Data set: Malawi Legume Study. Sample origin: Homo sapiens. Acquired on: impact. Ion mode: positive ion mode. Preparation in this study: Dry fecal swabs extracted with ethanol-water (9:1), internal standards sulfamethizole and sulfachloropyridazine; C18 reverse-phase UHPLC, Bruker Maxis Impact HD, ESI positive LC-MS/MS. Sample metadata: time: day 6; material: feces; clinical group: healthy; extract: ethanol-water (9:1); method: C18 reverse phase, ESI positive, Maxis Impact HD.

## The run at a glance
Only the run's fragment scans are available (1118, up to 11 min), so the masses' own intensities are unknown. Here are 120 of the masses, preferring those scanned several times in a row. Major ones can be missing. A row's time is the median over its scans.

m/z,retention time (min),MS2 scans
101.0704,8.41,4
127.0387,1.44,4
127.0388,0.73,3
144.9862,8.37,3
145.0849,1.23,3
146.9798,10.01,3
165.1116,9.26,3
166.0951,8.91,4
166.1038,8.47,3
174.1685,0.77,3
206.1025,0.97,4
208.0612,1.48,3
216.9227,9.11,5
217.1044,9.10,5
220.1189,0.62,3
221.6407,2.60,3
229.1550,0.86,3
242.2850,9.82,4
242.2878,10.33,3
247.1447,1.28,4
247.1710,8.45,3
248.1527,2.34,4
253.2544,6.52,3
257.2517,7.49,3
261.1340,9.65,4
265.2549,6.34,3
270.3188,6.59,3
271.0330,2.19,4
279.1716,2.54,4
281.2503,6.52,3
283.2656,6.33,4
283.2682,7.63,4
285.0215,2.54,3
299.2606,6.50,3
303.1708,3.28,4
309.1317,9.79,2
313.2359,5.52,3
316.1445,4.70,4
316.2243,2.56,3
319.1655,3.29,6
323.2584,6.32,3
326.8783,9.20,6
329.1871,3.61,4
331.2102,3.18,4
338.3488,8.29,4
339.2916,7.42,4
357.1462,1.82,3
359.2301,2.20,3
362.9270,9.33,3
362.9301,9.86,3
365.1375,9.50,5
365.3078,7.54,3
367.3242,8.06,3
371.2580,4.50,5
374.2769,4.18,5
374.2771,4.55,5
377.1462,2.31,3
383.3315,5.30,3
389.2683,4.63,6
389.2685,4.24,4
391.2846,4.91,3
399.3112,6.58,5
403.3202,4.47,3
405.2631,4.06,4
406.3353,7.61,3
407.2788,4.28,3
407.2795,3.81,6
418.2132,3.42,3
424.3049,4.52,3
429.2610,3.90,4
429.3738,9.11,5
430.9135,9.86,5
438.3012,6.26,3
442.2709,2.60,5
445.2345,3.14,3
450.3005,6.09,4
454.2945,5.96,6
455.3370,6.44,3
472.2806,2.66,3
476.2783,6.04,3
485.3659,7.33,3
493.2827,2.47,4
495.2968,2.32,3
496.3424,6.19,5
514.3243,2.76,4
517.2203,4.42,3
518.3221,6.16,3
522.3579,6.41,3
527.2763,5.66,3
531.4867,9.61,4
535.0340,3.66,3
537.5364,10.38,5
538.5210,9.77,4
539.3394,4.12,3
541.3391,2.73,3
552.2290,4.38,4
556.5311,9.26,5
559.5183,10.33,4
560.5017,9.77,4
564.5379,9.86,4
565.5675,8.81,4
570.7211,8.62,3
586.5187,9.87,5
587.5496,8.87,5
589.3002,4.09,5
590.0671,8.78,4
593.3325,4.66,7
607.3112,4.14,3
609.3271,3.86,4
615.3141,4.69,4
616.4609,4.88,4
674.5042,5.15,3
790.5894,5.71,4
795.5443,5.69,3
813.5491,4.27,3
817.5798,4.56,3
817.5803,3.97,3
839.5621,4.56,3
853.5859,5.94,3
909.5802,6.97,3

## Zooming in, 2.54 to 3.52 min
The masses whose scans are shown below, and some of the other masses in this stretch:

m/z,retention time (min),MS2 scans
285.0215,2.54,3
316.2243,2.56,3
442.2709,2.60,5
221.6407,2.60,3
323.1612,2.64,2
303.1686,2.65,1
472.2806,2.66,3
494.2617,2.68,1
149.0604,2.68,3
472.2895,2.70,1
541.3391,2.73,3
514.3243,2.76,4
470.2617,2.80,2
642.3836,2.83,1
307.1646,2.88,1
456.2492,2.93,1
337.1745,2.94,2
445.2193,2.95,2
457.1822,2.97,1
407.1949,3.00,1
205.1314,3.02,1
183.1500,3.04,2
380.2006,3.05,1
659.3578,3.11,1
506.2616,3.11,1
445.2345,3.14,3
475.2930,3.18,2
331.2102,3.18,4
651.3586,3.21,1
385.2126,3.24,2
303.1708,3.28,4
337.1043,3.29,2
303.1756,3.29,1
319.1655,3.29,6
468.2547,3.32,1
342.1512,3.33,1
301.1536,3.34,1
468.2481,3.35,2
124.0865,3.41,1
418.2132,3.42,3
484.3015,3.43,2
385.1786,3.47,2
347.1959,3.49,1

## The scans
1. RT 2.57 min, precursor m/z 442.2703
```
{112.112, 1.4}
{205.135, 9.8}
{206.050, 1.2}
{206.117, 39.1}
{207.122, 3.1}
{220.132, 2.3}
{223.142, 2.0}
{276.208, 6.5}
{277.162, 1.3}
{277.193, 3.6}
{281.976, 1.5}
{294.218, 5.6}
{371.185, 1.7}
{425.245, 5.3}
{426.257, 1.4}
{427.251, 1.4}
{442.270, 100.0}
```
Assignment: C25H36N3O4+; most likely C25H35N3O4 as [M+H]+. No structure assigned. Class: Phenols.
Possible structures for C25H35N3O4 [M+H]+ (probability): NCCCCN(CCCNC(=O)CCc1ccc(O)cc1)C(=O)CCc1ccc(O)cc1 (in silico): 0.11 | O=C(CCc1ccc(O)cc1)NCCCCNCCCNC(=O)CCc1ccc(O)cc1 (in silico): 0.05 | something else: 0.84
Peak formulas, by exact mass: 205.135 C12H17N2O+ | 206.117 C12H16NO2+ | 223.142 C12H19N2O2+ | 276.208 C16H26N3O+ (C9H10O3 lost) | 294.218 C16H28N3O2+ (C9H8O2 lost) | 425.245 C25H33N2O4+ (NH3 lost) | 442.270 C25H36N3O4+ (precursor)

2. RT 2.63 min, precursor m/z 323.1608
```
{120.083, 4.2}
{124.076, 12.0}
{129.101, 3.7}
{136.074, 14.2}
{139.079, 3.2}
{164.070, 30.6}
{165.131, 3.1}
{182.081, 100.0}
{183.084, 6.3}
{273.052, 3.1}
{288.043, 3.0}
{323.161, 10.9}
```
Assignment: Best ion formula, uncertain: C16H23N2O5+.
Peak formulas, by exact mass: 124.076 C7H10NO+ (C9H13NO4 lost) | 136.074 C8H10NO+ (C8H13NO4 lost) | 164.070 C9H10NO2+ (C7H13NO3 lost) | 182.081 C9H12NO3+ (C7H11NO2 lost) | 323.161 C16H23N2O5+ (precursor)

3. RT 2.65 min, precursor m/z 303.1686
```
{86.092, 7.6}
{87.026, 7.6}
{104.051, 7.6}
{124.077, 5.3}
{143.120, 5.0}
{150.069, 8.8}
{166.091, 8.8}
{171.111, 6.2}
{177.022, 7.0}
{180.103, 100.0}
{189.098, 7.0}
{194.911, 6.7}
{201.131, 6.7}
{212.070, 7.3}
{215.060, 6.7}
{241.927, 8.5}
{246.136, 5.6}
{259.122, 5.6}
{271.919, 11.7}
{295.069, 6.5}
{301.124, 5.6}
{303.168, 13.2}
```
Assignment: C17H23N2O3+; most likely C17H22N2O3 as [M+H]+. No structure assigned. A better scan would help confirm this.
Peak formulas, by exact mass: 104.051 C7H6N+ (C10H17NO3 lost) | 124.077 C7H10NO+ (C10H13NO2 lost) | 143.120 C7H15N2O+ (C10H8O2 lost) | 171.111 C8H15N2O2+ (C9H8O lost) | 180.103 C10H14NO2+ (C7H9NO lost) | 303.168 C17H23N2O3+ (precursor)

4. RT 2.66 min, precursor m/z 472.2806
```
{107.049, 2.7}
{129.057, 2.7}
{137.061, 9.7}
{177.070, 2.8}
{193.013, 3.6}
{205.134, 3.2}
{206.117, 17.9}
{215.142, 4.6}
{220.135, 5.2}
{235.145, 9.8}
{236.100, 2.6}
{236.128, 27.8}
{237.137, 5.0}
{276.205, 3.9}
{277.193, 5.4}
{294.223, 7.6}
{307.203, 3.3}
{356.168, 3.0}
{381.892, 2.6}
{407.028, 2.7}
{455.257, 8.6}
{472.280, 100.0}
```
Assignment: Best ion formula, uncertain: C26H38N3O5+. A better scan would help confirm this.
Peak formulas, by exact mass: 107.049 C7H7O+ | 137.061 C8H9O2+ | 177.070 C14H9+ | 193.013 C9H5O5+ | 205.134 C12H17N2O+ | 206.117 C12H16NO2+ | 220.135 C13H18NO2+ | 235.145 C13H19N2O2+ | 236.128 C13H18NO3+ | 237.137 C16H17N2+ | 276.205 C16H26N3O+ (C10H12O4 lost) | 294.223 C21H28N+ (C5H10N2O5 lost) | 455.257 C26H35N2O5+ (NH3 lost) | 472.280 C26H38N3O5+ (precursor)

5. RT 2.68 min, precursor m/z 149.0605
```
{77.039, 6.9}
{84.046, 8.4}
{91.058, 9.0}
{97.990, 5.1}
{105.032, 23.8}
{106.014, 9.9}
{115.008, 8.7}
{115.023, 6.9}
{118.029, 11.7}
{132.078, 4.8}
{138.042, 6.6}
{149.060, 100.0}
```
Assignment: C9H9O2+; most likely C9H8O2 as [M+H]+. No structure assigned.

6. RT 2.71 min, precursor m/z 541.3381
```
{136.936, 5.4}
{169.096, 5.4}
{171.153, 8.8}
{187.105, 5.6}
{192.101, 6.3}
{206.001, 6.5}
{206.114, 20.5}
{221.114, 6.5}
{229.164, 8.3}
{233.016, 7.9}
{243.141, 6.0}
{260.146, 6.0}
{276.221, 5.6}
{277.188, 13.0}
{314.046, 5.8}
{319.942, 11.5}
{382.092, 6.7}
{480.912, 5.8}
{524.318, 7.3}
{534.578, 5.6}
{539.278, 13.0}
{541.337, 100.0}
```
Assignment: Best ion formula, uncertain: C30H45N4O5+. A better scan would help confirm this.

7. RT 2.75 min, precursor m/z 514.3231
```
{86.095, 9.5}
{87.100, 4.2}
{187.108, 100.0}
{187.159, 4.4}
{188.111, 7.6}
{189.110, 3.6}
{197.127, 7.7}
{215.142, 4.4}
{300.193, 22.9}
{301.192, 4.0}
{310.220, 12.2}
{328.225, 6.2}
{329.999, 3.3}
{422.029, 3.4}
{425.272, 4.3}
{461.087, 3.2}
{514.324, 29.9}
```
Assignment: C24H44N5O7+; most likely C24H43N5O7 as [M+H]+. No structure assigned.
Peak formulas, by exact mass: 86.095 C5H12N+ | 187.108 C8H15N2O3+ | 300.193 C14H26N3O4+ | 425.272 C21H37N4O5+ (C3H7NO2 lost) | 514.324 C24H44N5O7+ (precursor)

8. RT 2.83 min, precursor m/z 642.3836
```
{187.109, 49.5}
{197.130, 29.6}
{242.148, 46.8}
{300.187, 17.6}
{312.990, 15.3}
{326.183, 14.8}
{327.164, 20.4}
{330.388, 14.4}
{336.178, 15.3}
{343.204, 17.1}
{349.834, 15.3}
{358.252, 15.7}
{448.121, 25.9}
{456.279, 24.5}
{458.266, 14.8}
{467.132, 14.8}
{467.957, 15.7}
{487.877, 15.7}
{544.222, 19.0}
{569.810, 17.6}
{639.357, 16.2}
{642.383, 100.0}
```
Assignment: C29H52N7O9+; most likely C29H51N7O9 as [M+H]+. No structure assigned. A better scan would help confirm this.
Peak formulas, by exact mass: 187.109 C8H15N2O3+ | 197.130 C10H17N2O2+ | 300.187 C9H26N5O6+ | 642.383 C29H52N7O9+ (precursor)

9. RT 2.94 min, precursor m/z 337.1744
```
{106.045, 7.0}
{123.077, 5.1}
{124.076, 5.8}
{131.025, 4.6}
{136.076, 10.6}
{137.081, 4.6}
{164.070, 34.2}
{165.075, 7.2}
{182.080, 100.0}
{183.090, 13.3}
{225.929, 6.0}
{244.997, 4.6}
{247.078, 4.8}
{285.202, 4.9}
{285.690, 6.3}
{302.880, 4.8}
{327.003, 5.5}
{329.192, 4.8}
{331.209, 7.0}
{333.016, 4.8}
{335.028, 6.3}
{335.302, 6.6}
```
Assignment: Best ion formula, uncertain: C17H25N2O5+. A better scan would help confirm this.
Peak formulas, by exact mass: 123.077 C3H11N2O3+ | 124.076 C7H10NO+ | 136.076 C8H10NO+ | 164.070 C9H10NO2+ (C8H15NO3 lost) | 182.080 C9H12NO3+ (C8H13NO2 lost)

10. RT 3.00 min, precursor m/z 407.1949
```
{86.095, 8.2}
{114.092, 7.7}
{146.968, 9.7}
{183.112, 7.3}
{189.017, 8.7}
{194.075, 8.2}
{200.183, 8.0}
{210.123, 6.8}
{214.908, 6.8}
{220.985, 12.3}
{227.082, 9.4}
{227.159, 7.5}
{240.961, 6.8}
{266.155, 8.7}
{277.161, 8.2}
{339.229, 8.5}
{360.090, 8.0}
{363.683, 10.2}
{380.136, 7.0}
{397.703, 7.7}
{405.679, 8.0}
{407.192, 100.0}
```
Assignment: C22H28N2NaO4+; most likely C22H28N2O4 as [M+Na]+. No structure assigned. This ion alone may not settle the call.
Peak formulas, by exact mass: 86.095 C5H12N+ | 114.092 C6H12NO+ | 277.161 C20H21O+ (C2H7N2NaO3 lost) | 407.192 C22H28N2NaO4+ (precursor)

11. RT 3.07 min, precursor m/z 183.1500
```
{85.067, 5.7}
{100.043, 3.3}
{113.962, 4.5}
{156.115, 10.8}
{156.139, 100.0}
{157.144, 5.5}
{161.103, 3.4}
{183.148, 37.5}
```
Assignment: C10H19N2O+; most likely C10H18N2O as [M+H]+. No structure assigned. A better scan would help confirm this.
Peak formulas, by exact mass: 156.139 C9H18NO+ (HCN lost) | 183.148 C10H19N2O+ (precursor)

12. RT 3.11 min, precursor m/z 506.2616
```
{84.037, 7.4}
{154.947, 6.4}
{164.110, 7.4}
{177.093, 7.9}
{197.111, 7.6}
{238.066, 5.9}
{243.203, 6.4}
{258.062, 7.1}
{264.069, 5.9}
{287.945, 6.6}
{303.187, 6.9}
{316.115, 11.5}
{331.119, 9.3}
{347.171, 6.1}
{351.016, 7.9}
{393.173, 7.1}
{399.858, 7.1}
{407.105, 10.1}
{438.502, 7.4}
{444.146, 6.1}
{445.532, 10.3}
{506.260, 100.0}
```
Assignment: C27H37N3NaO5+; most likely C27H37N3O5 as [M+Na]+. No structure assigned. This ion alone may not settle the call.
Peak formulas, by exact mass: 177.093 C11H13O2+ | 197.111 C6H17N2O5+ | 258.062 C14H9N3NaO+ | 347.171 C20H24N2NaO2+ (C7H13NO3 lost) | 393.173 C24H25O5+ | 506.260 C27H37N3NaO5+ (precursor)

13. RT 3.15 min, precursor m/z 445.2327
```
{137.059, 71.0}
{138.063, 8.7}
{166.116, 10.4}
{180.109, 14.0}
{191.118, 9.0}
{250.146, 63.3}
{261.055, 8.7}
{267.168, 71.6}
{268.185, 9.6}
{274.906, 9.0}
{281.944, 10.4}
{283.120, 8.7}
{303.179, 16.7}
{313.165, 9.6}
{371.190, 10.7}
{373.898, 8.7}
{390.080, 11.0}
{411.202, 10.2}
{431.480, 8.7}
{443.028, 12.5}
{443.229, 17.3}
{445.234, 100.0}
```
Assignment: Best ion formula, uncertain: C24H33N2O6+.
Possible structures for C24H32N2O6 [M+H]+ (probability): JBIR-94, COc1cc(CCC(=O)NCCCCNC(=O)CCc2ccc(O)c(OC)c2)ccc1O: 0.39 | something else: 0.61
Peak formulas, by exact mass: 137.059 C8H9O2+ | 191.118 C11H15N2O+ | 250.146 C14H20NO3+ (C10H13NO3 lost) | 303.179 C15H27O6+ (C9H6N2 lost) | 313.165 C16H25O6+ (C8H8N2 lost) | 371.190 C22H27O5+ (C2H6N2O lost) | 445.234 C24H33N2O6+ (precursor)

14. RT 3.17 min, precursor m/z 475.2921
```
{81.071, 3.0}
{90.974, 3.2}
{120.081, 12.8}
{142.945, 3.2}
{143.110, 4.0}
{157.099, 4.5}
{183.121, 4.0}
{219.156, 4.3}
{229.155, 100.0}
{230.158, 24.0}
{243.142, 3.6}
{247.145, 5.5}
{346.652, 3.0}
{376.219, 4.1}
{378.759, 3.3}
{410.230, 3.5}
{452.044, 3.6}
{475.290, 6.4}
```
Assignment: Best ion formula, uncertain: C25H39N4O5+. A better scan would help confirm this.
Peak formulas, by exact mass: 120.081 C8H10N+ | 157.099 C7H13N2O2+ | 229.155 C11H21N2O3+ | 247.145 C14H19N2O2+ | 376.219 C20H30N3O4+ (C5H9NO lost) | 475.290 C25H39N4O5+ (precursor)

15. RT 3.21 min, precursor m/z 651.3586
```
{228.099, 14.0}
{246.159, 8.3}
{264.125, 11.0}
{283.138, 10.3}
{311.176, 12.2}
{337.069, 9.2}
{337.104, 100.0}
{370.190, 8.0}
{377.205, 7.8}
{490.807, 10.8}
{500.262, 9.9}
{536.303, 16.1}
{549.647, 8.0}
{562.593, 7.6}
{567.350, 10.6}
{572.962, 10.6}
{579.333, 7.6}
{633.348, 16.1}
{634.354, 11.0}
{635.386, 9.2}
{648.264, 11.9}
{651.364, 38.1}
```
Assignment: C32H51N4O10+; most likely C32H50N4O10 as [M+H]+. No structure assigned. A better scan would help confirm this.
Possible structures for C32H50N4O10 [M+H]+ (probability): CC(C)CC(NC(=O)C(Cc1ccccc1)NCC(=O)C(O)C(O)C(O)CO)C(=O)NC(CC(C)C)C(=O)N1CCCC1C(=O)O (in silico): 0.13 | something else: 0.87
Peak formulas, by exact mass: 228.099 C9H14N3O4+ | 246.159 C14H20N3O+ | 264.125 C14H18NO4+ | 633.348 C32H49N4O9+ (H2O lost) | 651.364 C32H51N4O10+ (precursor)

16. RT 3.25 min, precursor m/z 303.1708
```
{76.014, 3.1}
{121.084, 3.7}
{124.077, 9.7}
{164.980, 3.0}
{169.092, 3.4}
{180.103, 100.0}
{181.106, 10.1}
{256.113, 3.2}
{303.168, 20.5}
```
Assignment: Best ion formula, uncertain: C17H23N2O3+.
Peak formulas, by exact mass: 124.077 C7H10NO+ (C10H13NO2 lost) | 180.103 C10H14NO2+ (C7H9NO lost) | 303.168 C17H23N2O3+ (precursor)

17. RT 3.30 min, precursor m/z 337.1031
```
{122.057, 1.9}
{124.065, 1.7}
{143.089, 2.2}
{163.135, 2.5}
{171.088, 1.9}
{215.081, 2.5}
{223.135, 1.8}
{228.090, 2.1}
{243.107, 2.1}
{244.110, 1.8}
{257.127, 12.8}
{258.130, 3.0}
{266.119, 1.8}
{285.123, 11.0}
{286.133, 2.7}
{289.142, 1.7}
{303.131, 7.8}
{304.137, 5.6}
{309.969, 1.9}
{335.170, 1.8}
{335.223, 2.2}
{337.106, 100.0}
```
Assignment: Best ion formula, uncertain: C18H18NaO5+. This ion alone may not settle the call.

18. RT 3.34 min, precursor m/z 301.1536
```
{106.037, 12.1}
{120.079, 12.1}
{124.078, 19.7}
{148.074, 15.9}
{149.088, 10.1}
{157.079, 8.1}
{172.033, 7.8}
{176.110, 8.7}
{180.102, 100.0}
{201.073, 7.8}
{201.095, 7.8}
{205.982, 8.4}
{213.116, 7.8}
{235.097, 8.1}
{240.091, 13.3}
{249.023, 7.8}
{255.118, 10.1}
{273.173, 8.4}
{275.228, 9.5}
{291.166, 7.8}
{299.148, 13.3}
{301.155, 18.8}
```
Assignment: C17H21N2O3+; most likely C17H20N2O3 as [M+H]+. No structure assigned. A better scan would help confirm this.
Peak formulas, by exact mass: 120.079 C8H10N+ (C9H11NO3 lost) | 148.074 C9H10NO+ (C8H11NO2 lost) | 180.102 C10H14NO2+ (C7H7NO lost)

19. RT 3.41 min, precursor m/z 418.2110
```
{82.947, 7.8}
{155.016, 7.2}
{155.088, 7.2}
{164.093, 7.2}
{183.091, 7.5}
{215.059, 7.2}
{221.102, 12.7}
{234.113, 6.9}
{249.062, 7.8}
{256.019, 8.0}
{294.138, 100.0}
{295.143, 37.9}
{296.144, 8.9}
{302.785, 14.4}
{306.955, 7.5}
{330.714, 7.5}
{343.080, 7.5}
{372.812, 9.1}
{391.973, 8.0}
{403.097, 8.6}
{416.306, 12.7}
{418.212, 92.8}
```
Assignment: Best ion formula, uncertain: C25H28N3O3+. A better scan would help confirm this.
Possible structures (probability): Milveterol, O=CNc1cc(C(O)CNCCc2ccc(NCC(O)c3ccccc3)cc2)ccc1O as [M+H-H2O]+: 0.09 | CCc1cc(C(=O)OOCc2ccccc2)c(C)nc1-c1ccc2c(ccn2C)c1 as [M+NH4]+: 0.03 | something else: 0.88
Peak formulas, by exact mass: 183.091 C12H11N2+ | 234.113 C13H16NO3+ (C12H12N2 lost) | 418.212 C25H28N3O3+ (precursor)

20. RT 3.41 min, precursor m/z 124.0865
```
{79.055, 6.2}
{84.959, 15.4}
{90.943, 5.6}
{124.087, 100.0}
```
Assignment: Best ion formula, uncertain: C6H10N3+. A better scan would help confirm this.

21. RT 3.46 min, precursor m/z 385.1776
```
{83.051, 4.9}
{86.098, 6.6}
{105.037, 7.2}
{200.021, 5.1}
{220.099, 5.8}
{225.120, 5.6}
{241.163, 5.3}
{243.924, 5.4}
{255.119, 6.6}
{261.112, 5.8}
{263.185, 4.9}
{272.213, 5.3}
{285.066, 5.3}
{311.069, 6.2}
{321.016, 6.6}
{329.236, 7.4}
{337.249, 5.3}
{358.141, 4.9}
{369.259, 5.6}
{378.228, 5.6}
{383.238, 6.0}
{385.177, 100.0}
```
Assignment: Best ion formula, uncertain: C21H25N2O5+. A better scan would help confirm this.

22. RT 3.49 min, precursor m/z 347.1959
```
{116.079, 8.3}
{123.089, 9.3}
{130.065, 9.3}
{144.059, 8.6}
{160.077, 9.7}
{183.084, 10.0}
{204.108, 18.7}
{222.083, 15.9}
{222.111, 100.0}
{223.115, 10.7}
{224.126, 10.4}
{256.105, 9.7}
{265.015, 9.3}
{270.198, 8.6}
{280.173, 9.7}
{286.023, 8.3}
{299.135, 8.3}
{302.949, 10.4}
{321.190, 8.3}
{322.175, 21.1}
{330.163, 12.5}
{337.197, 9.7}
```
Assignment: C19H27N2O4+; most likely C19H26N2O4 as [M+H]+. No structure assigned. A better scan would help confirm this.
Peak formulas, by exact mass: 130.065 C9H8N+ | 160.077 C10H10NO+ (C9H17NO3 lost) | 222.111 C12H16NO3+ (C7H11NO lost) | 224.126 C12H18NO3+ (C7H9NO lost)

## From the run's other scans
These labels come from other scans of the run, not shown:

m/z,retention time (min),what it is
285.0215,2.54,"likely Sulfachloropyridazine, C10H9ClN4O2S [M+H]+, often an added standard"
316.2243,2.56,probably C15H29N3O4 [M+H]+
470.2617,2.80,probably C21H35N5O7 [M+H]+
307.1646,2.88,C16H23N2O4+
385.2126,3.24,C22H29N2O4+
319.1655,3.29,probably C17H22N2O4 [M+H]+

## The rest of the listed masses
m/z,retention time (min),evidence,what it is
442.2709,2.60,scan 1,probably C25H35N3O4 [M+H]+
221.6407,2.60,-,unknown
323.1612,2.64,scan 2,tentatively C16H23N2O5+
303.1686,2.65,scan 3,probably C17H22N2O3 [M+H]+
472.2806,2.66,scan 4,tentatively C26H38N3O5+
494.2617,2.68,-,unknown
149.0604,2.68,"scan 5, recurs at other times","probably C9H8O2 [M+H]+ (perhaps background, or a peak's tail)"
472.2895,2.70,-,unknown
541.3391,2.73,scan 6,tentatively C30H45N4O5+
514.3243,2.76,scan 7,probably C24H43N5O7 [M+H]+
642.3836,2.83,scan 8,probably C29H51N7O9 [M+H]+
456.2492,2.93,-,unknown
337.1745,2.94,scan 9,tentatively C17H25N2O5+
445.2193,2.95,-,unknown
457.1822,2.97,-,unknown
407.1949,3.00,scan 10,probably C22H28N2O4 [M+Na]+
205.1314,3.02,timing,probably [M+Na]+ of the molecule that gives 183.1500 (C10H18N2O)
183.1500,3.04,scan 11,probably C10H18N2O [M+H]+
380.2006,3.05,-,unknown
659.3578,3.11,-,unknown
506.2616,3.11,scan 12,probably C27H37N3O5 [M+Na]+
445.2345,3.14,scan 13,tentatively C24H33N2O6+
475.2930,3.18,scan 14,tentatively C25H39N4O5+
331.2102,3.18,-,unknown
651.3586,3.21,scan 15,probably C32H50N4O10 [M+H]+
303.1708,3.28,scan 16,tentatively C17H23N2O3+
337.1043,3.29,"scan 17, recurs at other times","tentatively C18H18NaO5+ (perhaps background, or a peak's tail)"
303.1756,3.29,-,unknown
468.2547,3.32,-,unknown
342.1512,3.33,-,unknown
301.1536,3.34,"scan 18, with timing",probably [M+H-H2O]+ of the molecule that gives 319.1655 (C17H22N2O4)
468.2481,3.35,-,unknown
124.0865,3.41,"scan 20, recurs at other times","tentatively C6H10N3+ (perhaps background, or a peak's tail)"
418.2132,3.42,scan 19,tentatively C25H28N3O3+
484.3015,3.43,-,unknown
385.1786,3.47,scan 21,tentatively C21H25N2O5+
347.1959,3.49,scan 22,probably C19H26N2O4 [M+H]+

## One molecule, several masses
- At 3.04 min, 2 masses probably come from one molecule, C10H18N2O: 183.1500 [M+H]+ and 205.1314 [M+Na]+.
- At 3.29 min, 2 masses probably come from one molecule, C17H22N2O4: 319.1655 [M+H]+ and 301.1536 [M+H-H2O]+.